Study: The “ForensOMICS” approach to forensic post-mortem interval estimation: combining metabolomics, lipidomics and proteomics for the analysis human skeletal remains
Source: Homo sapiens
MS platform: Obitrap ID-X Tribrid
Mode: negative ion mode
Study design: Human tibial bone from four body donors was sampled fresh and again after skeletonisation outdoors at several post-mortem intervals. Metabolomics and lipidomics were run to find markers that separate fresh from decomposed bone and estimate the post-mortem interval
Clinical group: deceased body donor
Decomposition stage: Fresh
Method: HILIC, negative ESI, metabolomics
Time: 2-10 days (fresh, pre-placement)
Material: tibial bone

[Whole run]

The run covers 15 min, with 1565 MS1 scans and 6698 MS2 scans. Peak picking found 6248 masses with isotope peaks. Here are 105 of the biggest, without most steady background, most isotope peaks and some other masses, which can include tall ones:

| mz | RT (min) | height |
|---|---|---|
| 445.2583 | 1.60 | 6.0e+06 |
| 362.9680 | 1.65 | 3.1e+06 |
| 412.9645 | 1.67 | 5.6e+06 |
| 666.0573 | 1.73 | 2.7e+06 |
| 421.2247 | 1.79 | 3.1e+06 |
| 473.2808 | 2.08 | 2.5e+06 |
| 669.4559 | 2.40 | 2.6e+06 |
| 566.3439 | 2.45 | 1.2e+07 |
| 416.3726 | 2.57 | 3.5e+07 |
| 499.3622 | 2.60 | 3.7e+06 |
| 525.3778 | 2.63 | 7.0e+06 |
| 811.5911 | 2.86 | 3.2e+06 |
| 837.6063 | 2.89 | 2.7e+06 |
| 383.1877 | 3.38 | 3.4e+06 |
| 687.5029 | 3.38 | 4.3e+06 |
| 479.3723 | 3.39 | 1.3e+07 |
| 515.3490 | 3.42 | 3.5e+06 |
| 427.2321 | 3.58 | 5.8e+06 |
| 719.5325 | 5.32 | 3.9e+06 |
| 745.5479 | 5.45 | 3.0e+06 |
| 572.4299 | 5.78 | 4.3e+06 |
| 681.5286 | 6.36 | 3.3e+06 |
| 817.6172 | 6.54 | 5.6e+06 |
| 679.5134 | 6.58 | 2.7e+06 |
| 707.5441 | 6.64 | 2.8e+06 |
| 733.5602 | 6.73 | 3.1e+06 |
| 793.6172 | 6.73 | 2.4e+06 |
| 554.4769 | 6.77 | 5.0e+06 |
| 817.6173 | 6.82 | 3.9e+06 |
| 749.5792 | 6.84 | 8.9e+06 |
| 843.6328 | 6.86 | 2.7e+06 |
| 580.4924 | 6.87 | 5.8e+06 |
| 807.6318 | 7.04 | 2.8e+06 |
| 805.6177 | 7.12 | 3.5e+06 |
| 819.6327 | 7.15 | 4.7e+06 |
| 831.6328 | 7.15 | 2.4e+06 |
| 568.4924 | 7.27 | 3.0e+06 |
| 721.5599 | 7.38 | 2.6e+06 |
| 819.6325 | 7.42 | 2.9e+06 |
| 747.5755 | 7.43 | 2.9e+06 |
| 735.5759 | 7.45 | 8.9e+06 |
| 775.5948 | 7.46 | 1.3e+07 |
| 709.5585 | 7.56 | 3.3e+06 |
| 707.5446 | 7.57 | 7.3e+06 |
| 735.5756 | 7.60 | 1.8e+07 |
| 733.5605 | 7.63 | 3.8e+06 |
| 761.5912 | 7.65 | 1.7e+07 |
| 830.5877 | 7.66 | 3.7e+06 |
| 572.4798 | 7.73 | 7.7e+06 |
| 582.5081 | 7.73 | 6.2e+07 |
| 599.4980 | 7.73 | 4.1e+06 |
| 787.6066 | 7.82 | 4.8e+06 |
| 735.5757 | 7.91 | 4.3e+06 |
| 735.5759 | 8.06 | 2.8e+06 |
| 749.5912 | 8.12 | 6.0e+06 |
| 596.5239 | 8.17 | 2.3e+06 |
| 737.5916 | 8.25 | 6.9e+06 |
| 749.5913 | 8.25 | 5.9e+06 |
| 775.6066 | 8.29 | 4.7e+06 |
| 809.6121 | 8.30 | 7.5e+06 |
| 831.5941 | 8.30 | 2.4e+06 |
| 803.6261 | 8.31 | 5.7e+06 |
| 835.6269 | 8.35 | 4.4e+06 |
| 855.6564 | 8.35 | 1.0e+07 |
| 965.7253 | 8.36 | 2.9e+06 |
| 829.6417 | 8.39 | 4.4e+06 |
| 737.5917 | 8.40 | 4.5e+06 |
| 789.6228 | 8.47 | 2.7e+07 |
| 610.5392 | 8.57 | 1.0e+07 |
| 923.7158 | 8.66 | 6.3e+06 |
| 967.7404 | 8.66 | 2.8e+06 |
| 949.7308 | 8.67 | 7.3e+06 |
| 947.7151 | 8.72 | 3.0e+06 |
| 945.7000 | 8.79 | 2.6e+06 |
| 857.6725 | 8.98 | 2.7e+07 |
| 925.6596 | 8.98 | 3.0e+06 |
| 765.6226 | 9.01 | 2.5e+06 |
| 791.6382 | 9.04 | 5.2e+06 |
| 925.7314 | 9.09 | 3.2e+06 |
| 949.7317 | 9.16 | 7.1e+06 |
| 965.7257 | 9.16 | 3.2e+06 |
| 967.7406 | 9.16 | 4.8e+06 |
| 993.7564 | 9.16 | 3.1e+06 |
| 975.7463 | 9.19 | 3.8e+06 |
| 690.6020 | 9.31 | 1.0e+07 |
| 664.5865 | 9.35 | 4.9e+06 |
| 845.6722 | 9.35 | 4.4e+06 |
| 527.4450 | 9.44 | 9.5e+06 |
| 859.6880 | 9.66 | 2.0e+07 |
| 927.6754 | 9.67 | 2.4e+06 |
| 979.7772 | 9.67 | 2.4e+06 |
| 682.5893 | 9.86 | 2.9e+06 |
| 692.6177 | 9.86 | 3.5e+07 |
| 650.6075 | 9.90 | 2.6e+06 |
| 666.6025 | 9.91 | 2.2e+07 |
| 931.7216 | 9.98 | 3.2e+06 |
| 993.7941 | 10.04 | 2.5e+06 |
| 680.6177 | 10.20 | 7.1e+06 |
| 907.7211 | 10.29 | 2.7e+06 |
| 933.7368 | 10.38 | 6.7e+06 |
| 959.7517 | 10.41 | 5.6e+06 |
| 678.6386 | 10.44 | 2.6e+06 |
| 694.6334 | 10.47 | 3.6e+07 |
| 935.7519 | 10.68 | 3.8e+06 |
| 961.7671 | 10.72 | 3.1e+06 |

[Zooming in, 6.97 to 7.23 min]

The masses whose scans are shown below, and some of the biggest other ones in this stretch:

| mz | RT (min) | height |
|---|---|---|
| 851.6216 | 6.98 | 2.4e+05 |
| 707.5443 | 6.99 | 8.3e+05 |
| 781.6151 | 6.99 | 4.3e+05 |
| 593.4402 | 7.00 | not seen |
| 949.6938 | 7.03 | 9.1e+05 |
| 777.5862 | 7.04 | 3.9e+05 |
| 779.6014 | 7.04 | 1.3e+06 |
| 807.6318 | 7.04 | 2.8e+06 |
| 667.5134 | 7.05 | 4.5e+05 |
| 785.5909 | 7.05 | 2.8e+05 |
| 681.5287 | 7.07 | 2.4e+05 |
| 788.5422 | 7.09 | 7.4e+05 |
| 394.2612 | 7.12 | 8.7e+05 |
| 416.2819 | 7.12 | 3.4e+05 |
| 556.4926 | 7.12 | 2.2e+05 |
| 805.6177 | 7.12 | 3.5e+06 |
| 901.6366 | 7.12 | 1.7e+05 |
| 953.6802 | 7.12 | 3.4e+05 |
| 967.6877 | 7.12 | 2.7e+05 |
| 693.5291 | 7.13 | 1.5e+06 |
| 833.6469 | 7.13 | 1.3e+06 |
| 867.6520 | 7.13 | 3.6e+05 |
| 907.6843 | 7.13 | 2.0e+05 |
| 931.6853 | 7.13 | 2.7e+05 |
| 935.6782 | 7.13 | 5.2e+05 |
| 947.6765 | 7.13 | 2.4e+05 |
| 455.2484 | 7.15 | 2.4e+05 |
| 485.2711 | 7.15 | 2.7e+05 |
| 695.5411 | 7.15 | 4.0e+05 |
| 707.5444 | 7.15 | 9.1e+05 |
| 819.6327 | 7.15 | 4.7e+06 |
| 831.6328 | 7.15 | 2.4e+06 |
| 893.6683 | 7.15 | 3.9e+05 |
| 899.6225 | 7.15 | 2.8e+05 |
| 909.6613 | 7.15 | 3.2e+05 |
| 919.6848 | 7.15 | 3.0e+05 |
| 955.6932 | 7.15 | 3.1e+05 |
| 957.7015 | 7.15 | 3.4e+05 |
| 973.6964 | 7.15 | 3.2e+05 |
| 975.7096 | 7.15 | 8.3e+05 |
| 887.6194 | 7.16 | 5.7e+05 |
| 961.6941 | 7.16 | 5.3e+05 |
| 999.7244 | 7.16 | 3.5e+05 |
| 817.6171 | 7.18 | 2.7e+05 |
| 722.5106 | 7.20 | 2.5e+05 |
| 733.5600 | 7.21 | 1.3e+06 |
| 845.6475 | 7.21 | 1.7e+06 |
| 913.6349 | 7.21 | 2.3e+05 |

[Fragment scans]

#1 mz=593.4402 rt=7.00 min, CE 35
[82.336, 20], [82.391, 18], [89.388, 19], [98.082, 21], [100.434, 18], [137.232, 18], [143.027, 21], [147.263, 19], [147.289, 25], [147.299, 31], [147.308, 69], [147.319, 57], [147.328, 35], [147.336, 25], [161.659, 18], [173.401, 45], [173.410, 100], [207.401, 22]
Best ion formula, uncertain: C35H61O7-. A better scan would help confirm this. Much of the strong signal is not assigned to this ion.

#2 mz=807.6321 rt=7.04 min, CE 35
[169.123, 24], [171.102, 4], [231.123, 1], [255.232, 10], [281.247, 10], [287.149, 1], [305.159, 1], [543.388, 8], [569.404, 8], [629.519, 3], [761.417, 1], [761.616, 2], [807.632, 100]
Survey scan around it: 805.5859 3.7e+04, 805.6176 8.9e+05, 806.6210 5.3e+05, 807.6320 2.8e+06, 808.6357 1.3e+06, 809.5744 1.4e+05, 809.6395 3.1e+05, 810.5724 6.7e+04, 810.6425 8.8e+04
Best ion formula, uncertain: C48H87O9-.
Peak assignments: 807.632: precursor; 569.404: C32H57O8-; 543.388: C30H55O8-; 305.159: C14H25O7-; 287.149: C14H23O6-; 281.247: C18H33O2-; 255.232: C16H31O2-; 231.123: C11H19O5-; 171.102: C9H15O3-; 169.123: C10H17O2-

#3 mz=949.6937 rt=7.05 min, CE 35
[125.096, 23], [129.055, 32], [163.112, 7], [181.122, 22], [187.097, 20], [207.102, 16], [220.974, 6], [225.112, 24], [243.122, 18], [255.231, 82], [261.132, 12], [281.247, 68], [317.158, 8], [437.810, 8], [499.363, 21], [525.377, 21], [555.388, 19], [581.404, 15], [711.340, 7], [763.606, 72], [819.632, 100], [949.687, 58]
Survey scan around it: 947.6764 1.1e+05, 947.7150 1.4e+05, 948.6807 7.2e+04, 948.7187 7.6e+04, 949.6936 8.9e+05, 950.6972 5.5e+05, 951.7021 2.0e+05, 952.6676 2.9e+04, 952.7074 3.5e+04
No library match. Formula: undetermined.

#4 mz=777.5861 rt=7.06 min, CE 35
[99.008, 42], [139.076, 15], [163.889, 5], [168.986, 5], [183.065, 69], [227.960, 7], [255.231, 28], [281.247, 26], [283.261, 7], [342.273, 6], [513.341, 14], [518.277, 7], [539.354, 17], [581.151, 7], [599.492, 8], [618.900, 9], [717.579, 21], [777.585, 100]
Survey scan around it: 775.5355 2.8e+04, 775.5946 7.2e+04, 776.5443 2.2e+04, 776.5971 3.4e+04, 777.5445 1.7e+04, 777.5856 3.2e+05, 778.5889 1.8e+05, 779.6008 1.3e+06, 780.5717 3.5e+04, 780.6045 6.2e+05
Best ion formula, uncertain: C46H81O9-.
Peak assignments: 777.585: precursor; 539.354: C30H51O8-; 513.341: C28H49O8-; 281.247: C18H33O2-; 255.231: C16H31O2-; 183.065: C9H11O4-; 139.076: C8H11O2-; 99.008: C4H3O3-

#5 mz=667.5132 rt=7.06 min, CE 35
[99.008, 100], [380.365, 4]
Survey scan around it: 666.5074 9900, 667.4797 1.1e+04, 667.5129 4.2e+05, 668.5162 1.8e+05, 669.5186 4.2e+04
Best ion formula, uncertain: C39H71O8-.
Peak assignments: 99.008: C4H3O3-

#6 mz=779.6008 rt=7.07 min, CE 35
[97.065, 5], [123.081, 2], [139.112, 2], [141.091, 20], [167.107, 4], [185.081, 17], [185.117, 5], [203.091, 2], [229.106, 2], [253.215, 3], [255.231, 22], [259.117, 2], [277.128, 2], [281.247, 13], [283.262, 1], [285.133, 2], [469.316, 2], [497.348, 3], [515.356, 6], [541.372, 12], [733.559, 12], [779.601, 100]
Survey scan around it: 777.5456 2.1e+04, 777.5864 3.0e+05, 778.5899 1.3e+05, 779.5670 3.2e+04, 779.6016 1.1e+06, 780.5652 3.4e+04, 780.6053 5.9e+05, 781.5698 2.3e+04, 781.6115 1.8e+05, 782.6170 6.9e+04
Best ion formula, uncertain: C46H83O9-.
Peak assignments: 779.601: precursor; 733.559: C44H77O8- loss of C2H6O; 541.372: C30H53O8-; 515.356: C28H51O8-; 285.133: C14H21O6-; 283.262: C18H35O2-; 281.247: C18H33O2-; 277.128: C12H21O7-; 259.117: C12H19O6-; 255.231: C16H31O2-; 253.215: C16H29O2-; 229.106: C11H17O5-; 203.091: C9H15O5-; 185.117: C10H17O3-; 185.081: C9H13O4-; 167.107: C10H15O2-; 141.091: C8H13O2-; 139.112: C9H15O-; 123.081: C8H11O-; 97.065: C6H9O-

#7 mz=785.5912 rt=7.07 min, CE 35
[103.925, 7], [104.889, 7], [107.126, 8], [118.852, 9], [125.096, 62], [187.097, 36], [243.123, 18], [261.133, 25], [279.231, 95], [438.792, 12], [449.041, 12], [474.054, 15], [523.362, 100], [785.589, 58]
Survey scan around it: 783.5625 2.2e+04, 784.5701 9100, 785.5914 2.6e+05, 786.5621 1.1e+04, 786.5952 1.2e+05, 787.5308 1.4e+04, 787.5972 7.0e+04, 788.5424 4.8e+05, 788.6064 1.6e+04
Best ion formula, uncertain: C48H81O8-.
Peak assignments: 785.589: precursor; 523.362: C30H51O7-; 279.231: C18H31O2-; 261.133: C12H21O6-; 243.123: C12H19O5-; 187.097: C9H15O4-; 125.096: C8H13O-

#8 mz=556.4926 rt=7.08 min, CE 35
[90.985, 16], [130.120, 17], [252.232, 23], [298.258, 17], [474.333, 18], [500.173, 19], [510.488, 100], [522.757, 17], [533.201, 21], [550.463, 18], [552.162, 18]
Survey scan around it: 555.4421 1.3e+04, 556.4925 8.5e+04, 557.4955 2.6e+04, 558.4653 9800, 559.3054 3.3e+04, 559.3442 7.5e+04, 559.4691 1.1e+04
Ion formula C33H66NO5-; adduct and structure open. Much of the strong signal is not assigned to this ion.

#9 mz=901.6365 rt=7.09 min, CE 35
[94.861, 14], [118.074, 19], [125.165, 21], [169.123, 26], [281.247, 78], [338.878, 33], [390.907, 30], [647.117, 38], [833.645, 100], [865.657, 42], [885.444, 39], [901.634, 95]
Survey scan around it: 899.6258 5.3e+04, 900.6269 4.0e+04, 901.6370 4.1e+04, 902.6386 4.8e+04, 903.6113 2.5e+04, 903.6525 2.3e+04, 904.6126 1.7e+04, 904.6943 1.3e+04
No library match. Formula: undetermined. Neutral losses: HCl to 865.657.

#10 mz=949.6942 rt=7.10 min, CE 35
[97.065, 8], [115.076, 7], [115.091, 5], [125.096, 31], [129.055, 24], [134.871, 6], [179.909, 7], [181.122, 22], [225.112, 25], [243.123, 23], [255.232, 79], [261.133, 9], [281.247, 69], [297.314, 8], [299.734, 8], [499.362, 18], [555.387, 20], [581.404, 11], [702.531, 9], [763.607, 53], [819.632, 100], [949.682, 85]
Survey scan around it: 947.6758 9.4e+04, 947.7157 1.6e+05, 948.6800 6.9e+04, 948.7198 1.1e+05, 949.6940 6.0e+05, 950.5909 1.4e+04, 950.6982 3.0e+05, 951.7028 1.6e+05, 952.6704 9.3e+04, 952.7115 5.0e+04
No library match. Formula: undetermined.

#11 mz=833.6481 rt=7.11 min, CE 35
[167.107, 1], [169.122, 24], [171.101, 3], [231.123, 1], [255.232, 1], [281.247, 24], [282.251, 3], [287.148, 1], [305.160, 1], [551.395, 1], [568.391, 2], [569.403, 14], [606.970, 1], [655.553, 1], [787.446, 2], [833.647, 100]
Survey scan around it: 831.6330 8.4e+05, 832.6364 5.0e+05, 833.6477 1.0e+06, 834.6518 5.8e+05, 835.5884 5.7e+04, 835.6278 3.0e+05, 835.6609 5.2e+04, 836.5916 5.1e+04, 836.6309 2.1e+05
Best ion formula, uncertain: C50H89O9-.
Peak assignments: 833.647: precursor; 569.403: C32H57O8-; 305.160: C14H25O7-; 287.148: C14H23O6-; 281.247: C18H33O2-; 255.232: C16H31O2-; 231.123: C11H19O5-; 171.101: C9H15O3-; 169.122: C10H17O2-; 167.107: C10H15O2-

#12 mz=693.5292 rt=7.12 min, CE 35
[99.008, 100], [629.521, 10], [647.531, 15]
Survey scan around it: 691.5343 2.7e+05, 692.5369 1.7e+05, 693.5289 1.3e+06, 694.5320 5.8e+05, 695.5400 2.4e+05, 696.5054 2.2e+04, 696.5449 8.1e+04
C41H73O8-; most likely C41H74O8 as [M-H]-. No structure assigned. A better scan would help confirm this.
Peak assignments: 99.008: C4H3O3-

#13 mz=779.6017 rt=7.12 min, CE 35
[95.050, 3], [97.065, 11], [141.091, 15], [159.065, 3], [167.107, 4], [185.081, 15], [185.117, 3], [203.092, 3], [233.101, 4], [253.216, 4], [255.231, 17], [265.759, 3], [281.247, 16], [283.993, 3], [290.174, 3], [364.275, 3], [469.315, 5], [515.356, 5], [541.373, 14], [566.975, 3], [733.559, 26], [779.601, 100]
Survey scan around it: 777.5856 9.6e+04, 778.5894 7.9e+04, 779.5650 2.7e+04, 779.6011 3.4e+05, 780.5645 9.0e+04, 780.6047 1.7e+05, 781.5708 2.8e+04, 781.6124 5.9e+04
Best ion formula, uncertain: C46H83O9-.
Peak assignments: 779.601: precursor; 733.559: C44H77O8- loss of C2H6O; 541.373: C30H53O8-; 515.356: C28H51O8-; 469.315: C26H45O7-; 364.275: C26H36O-•; 281.247: C18H33O2-; 255.231: C16H31O2-; 253.216: C16H29O2-; 233.101: C10H17O6-; 203.092: C9H15O5-; 185.117: C10H17O3-; 185.081: C9H13O4-; 167.107: C10H15O2-; 159.065: C7H11O4-; 141.091: C8H13O2-; 97.065: C6H9O-; 95.050: C6H7O-

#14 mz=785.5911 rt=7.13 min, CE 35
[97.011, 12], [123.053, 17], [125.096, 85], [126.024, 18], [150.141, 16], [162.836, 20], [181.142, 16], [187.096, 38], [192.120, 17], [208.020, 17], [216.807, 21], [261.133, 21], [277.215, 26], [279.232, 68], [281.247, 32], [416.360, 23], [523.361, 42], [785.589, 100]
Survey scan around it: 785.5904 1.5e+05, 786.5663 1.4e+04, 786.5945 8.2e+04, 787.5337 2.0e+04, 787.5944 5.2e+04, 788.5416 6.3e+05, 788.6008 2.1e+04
Best ion formula, uncertain: C48H81O8-.
Peak assignments: 785.589: precursor; 523.361: C30H51O7-; 281.247: C18H33O2-; 279.232: C18H31O2-; 261.133: C12H21O6-; 187.096: C9H15O4-; 125.096: C8H13O-

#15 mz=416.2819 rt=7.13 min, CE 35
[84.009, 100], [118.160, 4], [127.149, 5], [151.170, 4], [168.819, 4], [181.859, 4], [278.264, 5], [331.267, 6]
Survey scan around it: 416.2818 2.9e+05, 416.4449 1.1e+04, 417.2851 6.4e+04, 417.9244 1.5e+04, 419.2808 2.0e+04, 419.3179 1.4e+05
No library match. Ranked ion formulas (unconfirmed): C22H42NO4S- 0.17.

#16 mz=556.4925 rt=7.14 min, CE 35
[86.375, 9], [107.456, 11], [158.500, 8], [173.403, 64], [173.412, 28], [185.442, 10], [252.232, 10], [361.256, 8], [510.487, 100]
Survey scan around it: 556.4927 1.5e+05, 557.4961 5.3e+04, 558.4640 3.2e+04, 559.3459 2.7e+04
Ion formula C33H66NO5-; adduct and structure open. Much of the strong signal is not assigned to this ion.

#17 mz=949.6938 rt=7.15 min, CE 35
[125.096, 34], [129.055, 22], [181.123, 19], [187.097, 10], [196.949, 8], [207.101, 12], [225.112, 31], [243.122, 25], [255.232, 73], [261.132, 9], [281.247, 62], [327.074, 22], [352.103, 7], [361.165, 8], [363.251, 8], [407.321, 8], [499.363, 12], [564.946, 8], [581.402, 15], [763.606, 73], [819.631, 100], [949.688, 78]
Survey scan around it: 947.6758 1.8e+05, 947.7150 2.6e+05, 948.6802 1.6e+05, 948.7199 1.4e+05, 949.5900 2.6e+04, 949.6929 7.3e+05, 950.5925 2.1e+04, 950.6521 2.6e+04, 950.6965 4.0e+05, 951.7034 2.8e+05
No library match. Formula: undetermined.

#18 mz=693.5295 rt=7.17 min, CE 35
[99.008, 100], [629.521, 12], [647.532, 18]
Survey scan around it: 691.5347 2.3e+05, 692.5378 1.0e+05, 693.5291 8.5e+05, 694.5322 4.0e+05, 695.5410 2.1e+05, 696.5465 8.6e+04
C41H73O8-; most likely C41H74O8 as [M-H]-. No structure assigned. Class: Glycerolipids. A better scan would help confirm this.
Peak assignments: 99.008: C4H3O3-

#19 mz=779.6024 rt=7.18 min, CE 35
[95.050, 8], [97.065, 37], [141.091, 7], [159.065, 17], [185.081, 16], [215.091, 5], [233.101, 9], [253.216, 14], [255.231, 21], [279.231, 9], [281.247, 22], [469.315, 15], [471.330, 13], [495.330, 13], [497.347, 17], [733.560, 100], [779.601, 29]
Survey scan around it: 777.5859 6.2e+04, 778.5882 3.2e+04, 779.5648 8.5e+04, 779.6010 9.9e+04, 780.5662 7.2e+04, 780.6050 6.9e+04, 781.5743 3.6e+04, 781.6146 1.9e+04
Best ion formula, uncertain: C46H83O9-.
Peak assignments: 779.601: precursor; 733.560: C44H77O8- loss of C2H6O; 497.347: C28H49O7-; 495.330: C28H47O7-; 471.330: C26H47O7-; 469.315: C26H45O7-; 281.247: C18H33O2-; 279.231: C18H31O2-; 255.231: C16H31O2-; 253.216: C16H29O2-; 233.101: C10H17O6-; 215.091: C10H15O5-; 185.081: C9H13O4-; 159.065: C7H11O4-; 141.091: C8H13O2-; 97.065: C6H9O-; 95.050: C6H7O-

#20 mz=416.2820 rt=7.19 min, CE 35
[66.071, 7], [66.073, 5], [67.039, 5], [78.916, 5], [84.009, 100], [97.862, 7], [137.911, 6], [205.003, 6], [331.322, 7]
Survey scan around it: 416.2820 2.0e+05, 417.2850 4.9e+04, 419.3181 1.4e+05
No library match. Ranked ion formulas (unconfirmed): C22H42NO4S- 0.10.

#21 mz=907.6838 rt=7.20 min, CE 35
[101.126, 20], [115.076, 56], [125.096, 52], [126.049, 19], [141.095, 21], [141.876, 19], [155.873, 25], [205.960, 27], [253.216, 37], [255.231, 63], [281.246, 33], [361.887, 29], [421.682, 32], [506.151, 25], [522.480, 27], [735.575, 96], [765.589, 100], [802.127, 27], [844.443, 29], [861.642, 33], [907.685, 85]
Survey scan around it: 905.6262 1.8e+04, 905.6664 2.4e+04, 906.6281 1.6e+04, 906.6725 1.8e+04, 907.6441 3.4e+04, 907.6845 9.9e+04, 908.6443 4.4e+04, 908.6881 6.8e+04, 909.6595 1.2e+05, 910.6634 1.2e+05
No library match. Formula: undetermined. Neutral losses: C2H6O to 861.642.

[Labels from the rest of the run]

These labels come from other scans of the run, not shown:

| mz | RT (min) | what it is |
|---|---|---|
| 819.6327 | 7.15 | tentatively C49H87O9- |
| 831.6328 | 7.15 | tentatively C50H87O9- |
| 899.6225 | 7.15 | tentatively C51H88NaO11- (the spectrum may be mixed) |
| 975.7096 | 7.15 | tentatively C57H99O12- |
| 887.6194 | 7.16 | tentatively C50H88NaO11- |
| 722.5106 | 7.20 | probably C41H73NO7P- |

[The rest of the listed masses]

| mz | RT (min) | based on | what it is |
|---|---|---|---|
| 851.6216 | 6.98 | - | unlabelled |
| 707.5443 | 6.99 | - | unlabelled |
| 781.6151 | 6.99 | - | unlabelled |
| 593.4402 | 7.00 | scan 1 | tentatively C35H61O7- (the spectrum may be mixed) (not in the survey scan, so doubtful) |
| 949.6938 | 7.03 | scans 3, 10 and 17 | unlabelled |
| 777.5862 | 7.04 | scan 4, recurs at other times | tentatively C46H81O9- (perhaps background, or a peak's tail) |
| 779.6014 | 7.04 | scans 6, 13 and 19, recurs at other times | tentatively C46H83O9- (perhaps background, or a peak's tail) |
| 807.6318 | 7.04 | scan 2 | tentatively C48H87O9- |
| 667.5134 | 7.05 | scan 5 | tentatively C39H71O8- |
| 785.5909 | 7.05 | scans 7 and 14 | tentatively C48H81O8- |
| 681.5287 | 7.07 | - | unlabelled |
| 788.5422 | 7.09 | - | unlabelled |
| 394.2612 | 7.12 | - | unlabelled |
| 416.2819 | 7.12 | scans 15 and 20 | unlabelled |
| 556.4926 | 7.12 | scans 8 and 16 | probably C33H66NO5- (the spectrum may be mixed) |
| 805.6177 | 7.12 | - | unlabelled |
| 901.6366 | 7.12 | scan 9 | unlabelled |
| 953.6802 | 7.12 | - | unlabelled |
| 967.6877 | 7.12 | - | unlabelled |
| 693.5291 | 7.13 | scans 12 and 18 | probably C41H74O8 [M-H]- |
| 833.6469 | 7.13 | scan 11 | tentatively C50H89O9- |
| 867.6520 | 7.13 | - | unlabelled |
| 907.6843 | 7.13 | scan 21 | unlabelled |
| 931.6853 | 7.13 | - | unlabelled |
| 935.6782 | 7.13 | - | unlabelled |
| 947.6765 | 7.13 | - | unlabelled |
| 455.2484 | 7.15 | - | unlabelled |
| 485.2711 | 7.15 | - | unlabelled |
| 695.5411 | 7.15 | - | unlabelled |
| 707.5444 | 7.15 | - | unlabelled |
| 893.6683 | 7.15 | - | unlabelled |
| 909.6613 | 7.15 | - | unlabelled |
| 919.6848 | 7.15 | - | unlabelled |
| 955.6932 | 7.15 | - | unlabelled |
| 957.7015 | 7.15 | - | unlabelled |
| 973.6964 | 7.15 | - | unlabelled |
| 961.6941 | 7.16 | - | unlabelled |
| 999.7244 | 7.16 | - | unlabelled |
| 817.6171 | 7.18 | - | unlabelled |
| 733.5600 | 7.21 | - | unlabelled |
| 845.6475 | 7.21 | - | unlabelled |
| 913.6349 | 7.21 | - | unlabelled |